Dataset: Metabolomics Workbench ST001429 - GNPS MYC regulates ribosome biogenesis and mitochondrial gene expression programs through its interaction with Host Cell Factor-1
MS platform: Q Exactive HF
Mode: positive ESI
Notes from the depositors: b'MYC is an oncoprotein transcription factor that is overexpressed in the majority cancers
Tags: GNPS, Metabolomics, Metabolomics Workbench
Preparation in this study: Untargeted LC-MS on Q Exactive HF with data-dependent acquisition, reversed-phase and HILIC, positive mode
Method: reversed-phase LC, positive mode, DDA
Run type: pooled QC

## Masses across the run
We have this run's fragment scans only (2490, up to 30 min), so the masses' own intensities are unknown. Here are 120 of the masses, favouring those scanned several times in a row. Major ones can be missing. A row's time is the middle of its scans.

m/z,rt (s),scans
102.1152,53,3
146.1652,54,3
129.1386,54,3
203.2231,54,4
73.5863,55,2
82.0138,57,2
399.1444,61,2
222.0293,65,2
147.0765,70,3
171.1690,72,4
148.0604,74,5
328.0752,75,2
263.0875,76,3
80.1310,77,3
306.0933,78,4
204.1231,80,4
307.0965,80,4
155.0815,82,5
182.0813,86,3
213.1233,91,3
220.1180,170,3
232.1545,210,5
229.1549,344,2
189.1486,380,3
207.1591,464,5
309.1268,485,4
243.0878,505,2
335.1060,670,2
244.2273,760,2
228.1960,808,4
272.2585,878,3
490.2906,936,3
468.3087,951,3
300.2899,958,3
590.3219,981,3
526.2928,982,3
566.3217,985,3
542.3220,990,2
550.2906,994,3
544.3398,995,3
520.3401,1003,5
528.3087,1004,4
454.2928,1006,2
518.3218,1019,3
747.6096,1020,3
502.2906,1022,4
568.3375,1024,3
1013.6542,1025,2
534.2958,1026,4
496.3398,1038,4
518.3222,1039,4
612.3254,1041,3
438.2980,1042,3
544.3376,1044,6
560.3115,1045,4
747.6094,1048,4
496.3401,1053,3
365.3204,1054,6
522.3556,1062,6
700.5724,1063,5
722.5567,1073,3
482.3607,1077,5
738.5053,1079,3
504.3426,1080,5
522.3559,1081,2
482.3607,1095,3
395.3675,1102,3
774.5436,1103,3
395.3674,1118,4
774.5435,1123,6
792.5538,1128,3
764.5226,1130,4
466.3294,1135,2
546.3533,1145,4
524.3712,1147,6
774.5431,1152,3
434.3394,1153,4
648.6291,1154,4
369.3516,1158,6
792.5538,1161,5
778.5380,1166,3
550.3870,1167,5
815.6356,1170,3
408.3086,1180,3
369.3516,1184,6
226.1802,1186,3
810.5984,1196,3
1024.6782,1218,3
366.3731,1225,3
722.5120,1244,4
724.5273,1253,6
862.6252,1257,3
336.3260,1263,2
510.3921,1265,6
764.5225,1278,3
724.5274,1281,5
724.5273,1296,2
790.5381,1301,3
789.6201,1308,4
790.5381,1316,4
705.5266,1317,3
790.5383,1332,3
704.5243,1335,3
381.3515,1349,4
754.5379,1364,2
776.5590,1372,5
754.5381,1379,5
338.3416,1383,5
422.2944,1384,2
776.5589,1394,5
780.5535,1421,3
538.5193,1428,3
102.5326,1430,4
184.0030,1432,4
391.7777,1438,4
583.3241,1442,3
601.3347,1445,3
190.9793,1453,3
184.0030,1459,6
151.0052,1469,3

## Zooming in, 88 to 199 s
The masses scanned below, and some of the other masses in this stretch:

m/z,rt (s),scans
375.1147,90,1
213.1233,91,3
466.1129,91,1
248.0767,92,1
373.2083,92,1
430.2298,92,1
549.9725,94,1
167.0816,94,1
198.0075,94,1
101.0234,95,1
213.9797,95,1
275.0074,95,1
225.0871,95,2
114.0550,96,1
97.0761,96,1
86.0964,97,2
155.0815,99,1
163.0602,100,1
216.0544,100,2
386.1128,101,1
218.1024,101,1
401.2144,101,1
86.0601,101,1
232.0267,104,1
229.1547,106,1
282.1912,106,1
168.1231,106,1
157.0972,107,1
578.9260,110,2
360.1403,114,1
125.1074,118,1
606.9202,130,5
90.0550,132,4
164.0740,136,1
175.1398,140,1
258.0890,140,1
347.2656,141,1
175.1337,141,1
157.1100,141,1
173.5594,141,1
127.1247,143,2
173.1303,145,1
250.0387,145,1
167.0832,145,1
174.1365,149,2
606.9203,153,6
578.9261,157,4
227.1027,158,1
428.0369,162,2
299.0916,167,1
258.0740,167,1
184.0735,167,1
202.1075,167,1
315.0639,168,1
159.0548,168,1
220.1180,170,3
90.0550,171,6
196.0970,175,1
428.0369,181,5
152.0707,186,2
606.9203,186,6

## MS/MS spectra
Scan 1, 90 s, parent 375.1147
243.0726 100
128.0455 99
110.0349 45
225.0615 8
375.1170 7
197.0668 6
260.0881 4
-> Likely Nc1c(C(=O)NC(CC(=O)O)C(=O)O)ncn1C1OC(CO)C(O)C1O (C13H18N4O9, [M+H]+). Confidence 0.74. Likely class: Purine nucleosides.
Possible structures for C13H18N4O9 [M+H]+ (probability): 0.74 Nc1c(C(=O)NC(CC(=O)O)C(=O)O)ncn1C1OC(CO)C(O)C1O | 0.26 other

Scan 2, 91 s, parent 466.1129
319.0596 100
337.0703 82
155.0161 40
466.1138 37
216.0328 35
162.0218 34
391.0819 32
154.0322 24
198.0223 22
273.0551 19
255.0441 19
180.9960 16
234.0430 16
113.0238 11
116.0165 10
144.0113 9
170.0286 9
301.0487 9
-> Likely formula C16H23N3O11S ([M+H]+, ion C16H24N3O11S+). Confidence 0.84. Likely class: Carboxylic acids and derivatives.

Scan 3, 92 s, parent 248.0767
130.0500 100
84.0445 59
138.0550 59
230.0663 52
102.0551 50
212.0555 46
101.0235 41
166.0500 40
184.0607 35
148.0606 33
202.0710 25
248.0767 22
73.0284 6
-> [M+H]+ of C9H13NO7; best candidate, uncertain: N(2)-Succinylglutamate, O=C(O)CCC(=O)NC(CCC(=O)O)C(=O)O. Confidence 0.63. Likely class: Carboxylic acids and derivatives.
Possible structures for C9H13NO7 [M+H]+ (probability): 0.63 N(2)-Succinylglutamate, O=C(O)CCC(=O)NC(CCC(=O)O)C(=O)O | 0.37 other

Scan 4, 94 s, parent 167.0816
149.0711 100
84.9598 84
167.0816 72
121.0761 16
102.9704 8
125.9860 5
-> Best ion formula, uncertain: C8H11N2O2+. Confidence 0.57.

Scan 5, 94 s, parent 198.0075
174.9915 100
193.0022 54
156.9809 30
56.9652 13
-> Likely calcium adduct ion: CaC6H8NO4+. Confidence 0.94.

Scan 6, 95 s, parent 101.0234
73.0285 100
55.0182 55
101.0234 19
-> Ion formula C4H5O3+; adduct and structure open. Confidence 1.00.

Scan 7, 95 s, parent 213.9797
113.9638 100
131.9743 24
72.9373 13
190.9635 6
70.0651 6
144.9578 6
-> Likely inorganic or metal-containing ion. Confidence 0.80.

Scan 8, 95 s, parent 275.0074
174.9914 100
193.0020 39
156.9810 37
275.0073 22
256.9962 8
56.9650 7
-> Likely metal adduct ion. Confidence 0.73.

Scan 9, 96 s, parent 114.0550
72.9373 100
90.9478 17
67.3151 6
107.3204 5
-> Best ion formula, uncertain: C5H8NO2+. A better scan would help confirm this. Much of the strong signal is not assigned to this ion.

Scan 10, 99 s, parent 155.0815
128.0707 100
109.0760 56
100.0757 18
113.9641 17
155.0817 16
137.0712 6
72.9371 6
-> [M+H]+ of C7H10N2O2; best candidate, uncertain: 1-(cyanomethyl)pyrrolidine-2-carboxylic acid, N#CCN1CCCC1C(=O)O. Confidence 0.69. Likely class: Carboxylic acids and derivatives.
Possible structures for C7H10N2O2 [M+H]+ (probability): 0.69 1-(cyanomethyl)pyrrolidine-2-carboxylic acid, N#CCN1CCCC1C(=O)O | 0.31 other

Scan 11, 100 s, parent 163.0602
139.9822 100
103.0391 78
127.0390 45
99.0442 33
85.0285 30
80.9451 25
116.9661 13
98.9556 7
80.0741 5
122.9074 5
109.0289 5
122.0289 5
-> Ion formula C6H11O5+; adduct and structure open. Confidence 1.00.

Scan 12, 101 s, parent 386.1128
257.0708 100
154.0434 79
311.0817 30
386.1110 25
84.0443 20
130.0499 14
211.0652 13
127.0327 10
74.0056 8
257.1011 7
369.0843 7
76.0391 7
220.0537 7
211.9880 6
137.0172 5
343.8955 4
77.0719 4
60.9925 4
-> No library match. No formula scored well. Precursor loses C2H5NO2 to 311.0817, C5H7NO3 to 257.0708. Low-mass fragments fit 130.0499 C5H8NO3+, 84.0443 C4H6NO+, 76.0391 C2H6NO2+.

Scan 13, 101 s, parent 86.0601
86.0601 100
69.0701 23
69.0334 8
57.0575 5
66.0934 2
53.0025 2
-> Likely formula C4H7NO ([M+H]+, ion C4H8NO+).

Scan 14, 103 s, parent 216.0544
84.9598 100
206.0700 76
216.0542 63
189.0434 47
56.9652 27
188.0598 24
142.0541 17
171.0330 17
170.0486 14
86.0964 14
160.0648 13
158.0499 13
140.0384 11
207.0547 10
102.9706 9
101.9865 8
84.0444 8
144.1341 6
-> Likely calcium adduct ion: CaC7H14NO4+. Confidence 0.83.

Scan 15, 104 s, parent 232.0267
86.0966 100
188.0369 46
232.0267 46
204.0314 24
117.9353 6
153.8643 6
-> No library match. No formula scored well. Precursor loses CO to 204.0314, CO2 to 188.0369.

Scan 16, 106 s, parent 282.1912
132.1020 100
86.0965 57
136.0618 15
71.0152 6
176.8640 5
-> Best ion formula, uncertain: C12H28NO6+. Confidence 0.68.

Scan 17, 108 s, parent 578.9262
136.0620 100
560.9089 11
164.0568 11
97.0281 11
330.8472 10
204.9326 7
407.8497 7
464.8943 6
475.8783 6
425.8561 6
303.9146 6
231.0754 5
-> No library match. No formula scored well. Low-mass fragments fit 164.0568 C6H6N5O+, 136.0620 C5H6N5+, 97.0281 C5H5O2+.

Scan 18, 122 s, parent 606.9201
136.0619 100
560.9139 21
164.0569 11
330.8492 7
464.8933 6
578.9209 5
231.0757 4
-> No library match. No formula scored well. Precursor loses CH2O2 to 560.9139. Low-mass fragments fit 164.0569 C6H6N5O+, 136.0619 C5H6N5+.

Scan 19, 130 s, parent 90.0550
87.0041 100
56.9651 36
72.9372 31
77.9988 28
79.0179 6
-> Ion formula C3H8NO2+; adduct and structure open. Much of the strong signal is not assigned to this ion.

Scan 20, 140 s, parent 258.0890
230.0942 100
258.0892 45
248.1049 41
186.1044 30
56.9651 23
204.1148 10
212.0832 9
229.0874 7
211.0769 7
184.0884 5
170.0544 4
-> Likely calcium adduct ion: CaC9H18N2O4+. Confidence 0.64.

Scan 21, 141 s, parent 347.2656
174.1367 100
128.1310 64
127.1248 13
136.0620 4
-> Possibly a dimer of the ion at 174.1367. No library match. Tentative formulas, best first: C16H35N4O4+ 0.19.

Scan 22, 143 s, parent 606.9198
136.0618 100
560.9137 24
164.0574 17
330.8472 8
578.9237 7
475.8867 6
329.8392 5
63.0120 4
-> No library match. No formula scored well. Precursor loses CH2O2 to 560.9137. Low-mass fragments fit 136.0618 C5H6N5+.

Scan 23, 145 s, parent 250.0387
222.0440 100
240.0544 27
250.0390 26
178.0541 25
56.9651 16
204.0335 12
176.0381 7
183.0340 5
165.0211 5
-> Likely calcium adduct ion: CaC10H12NO4+. Confidence 0.67.

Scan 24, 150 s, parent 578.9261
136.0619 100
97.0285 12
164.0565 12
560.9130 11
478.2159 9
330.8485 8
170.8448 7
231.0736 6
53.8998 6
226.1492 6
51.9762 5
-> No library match. No formula scored well. Low-mass fragments fit 164.0565 C6H6N5O+, 136.0619 C5H6N5+, 97.0285 C5H5O2+.

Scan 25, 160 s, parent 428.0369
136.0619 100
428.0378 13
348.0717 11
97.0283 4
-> [M+H]+ of C10H15N5O10P2; best candidate, uncertain: Adenosine 5'-diphosphate, Nc1ncnc2c1ncn2C1OC(COP(=O)(O)OP(=O)(O)O)C(O)C1O. Confidence 0.69. Likely class: Purine nucleotides.
Possible structures for C10H15N5O10P2 [M+H]+ (probability): 0.69 Adenosine 5'-diphosphate, Nc1ncnc2c1ncn2C1OC(COP(=O)(O)OP(=O)(O)O)C(O)C1O | 0.05 Adenosine 3',5'-diphosphate, Nc1ncnc2c1ncn2C1OC(COP(=O)(O)O)C(OP(=O)(O)O)C1O | 0.26 other

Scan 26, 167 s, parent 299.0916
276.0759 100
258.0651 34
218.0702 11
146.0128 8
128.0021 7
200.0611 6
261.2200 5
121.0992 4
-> Likely metal adduct ion. Confidence 0.68.

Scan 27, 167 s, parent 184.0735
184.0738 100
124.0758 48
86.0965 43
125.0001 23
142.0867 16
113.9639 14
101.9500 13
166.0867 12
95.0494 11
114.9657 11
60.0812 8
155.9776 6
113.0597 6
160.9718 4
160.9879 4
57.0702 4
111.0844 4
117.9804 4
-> Best ion formula, uncertain: C5H15NO4P+.

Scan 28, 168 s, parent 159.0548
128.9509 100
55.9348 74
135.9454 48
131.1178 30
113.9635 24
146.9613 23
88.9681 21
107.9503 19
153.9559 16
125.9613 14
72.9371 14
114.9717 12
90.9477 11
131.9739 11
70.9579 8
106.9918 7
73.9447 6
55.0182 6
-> Likely inorganic or metal-containing ion. Confidence 0.80.

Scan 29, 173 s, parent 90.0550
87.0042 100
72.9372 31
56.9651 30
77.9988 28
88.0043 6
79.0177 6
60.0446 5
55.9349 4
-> Ion formula C3H8NO2+; adduct and structure open. Much of the strong signal is not assigned to this ion.

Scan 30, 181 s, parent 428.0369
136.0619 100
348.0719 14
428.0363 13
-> [M+H]+ of C10H15N5O10P2; best candidate, uncertain: Adenosine 5'-diphosphate, Nc1ncnc2c1ncn2C1OC(COP(=O)(O)OP(=O)(O)O)C(O)C1O. Confidence 0.69. Likely class: Purine nucleotides.
Possible structures for C10H15N5O10P2 [M+H]+ (probability): 0.69 Adenosine 5'-diphosphate, Nc1ncnc2c1ncn2C1OC(COP(=O)(O)OP(=O)(O)O)C(O)C1O | 0.05 Adenosine 3',5'-diphosphate, Nc1ncnc2c1ncn2C1OC(COP(=O)(O)O)C(OP(=O)(O)O)C1O | 0.26 other

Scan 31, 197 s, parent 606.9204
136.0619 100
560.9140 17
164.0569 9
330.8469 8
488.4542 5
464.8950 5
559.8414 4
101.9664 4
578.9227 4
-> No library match. No formula scored well. Precursor loses CH2O2 to 560.9140. Low-mass fragments fit 164.0569 C6H6N5O+, 136.0619 C5H6N5+.

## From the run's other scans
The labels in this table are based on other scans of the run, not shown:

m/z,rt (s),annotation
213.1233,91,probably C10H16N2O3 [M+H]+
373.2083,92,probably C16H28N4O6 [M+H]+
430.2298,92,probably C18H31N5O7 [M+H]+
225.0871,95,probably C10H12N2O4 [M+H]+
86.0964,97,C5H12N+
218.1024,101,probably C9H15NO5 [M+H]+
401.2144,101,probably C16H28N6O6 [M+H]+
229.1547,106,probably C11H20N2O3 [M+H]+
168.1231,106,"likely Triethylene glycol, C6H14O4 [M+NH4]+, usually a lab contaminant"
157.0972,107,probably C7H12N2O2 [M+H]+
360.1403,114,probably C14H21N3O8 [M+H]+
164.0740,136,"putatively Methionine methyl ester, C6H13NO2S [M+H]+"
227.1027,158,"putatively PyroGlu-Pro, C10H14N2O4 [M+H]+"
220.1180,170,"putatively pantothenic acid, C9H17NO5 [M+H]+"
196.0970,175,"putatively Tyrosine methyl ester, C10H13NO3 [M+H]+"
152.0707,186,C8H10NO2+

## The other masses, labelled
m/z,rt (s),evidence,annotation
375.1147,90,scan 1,"likely Nc1c(C(=O)NC(CC(=O)O)C(=O)O)ncn1C1OC(CO)C(O)C1O, C13H18N4O9 [M+H]+"
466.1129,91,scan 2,probably C16H23N3O11S [M+H]+
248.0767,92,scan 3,"tentatively N(2)-Succinylglutamate, C9H13NO7 [M+H]+"
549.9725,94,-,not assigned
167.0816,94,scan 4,tentatively C8H11N2O2+
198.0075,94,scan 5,probably a calcium adduct ion
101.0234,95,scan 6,C4H5O3+
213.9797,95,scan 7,probably an inorganic or metal-containing ion
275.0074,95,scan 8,probably a metal adduct ion
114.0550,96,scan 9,tentatively C5H8NO2+ (the spectrum may be mixed)
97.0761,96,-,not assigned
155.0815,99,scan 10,"tentatively 1-(cyanomethyl)pyrrolidine-2-carboxylic acid, C7H10N2O2 [M+H]+"
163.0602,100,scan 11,C6H11O5+
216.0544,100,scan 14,probably a calcium adduct ion
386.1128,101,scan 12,not assigned
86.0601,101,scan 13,probably C4H7NO [M+H]+
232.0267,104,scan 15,not assigned
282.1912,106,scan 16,tentatively C12H28NO6+
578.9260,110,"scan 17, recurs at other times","not assigned (perhaps background, or a peak's tail)"
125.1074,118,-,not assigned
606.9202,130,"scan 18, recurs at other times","not assigned (perhaps background, or a peak's tail)"
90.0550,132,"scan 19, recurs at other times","probably C3H8NO2+ (the spectrum may be mixed) (perhaps background, or a peak's tail)"
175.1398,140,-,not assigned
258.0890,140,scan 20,probably a calcium adduct ion
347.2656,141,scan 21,not assigned
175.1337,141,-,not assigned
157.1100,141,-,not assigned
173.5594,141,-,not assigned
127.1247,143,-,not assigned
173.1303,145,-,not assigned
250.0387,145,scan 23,probably a calcium adduct ion
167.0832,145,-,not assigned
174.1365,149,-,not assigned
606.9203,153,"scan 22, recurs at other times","not assigned (perhaps background, or a peak's tail)"
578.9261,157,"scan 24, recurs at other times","not assigned (perhaps background, or a peak's tail)"
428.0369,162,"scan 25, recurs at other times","tentatively Adenosine 5'-diphosphate, C10H15N5O10P2 [M+H]+ (perhaps background, or a peak's tail)"
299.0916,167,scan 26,probably a metal adduct ion
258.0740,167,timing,probably [M+K]+ of the molecule that gives 220.1180 (putatively pantothenic acid)
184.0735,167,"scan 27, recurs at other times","tentatively C5H15NO4P+ (perhaps background, or a peak's tail)"
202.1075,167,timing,probably [M+H-H2O]+ of the molecule that gives 220.1180 (putatively pantothenic acid)
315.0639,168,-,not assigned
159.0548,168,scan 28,probably an inorganic or metal-containing ion
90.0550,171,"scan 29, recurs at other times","probably C3H8NO2+ (the spectrum may be mixed) (perhaps background, or a peak's tail)"
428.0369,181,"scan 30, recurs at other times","tentatively Adenosine 5'-diphosphate, C10H15N5O10P2 [M+H]+ (perhaps background, or a peak's tail)"
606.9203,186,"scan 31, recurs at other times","not assigned (perhaps background, or a peak's tail)"

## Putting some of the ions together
- At 170 s, 3 masses probably come from one molecule, putatively pantothenic acid (C9H17NO5): 220.1180 [M+H]+, 258.0740 [M+K]+ and 202.1075 [M+H-H2O]+.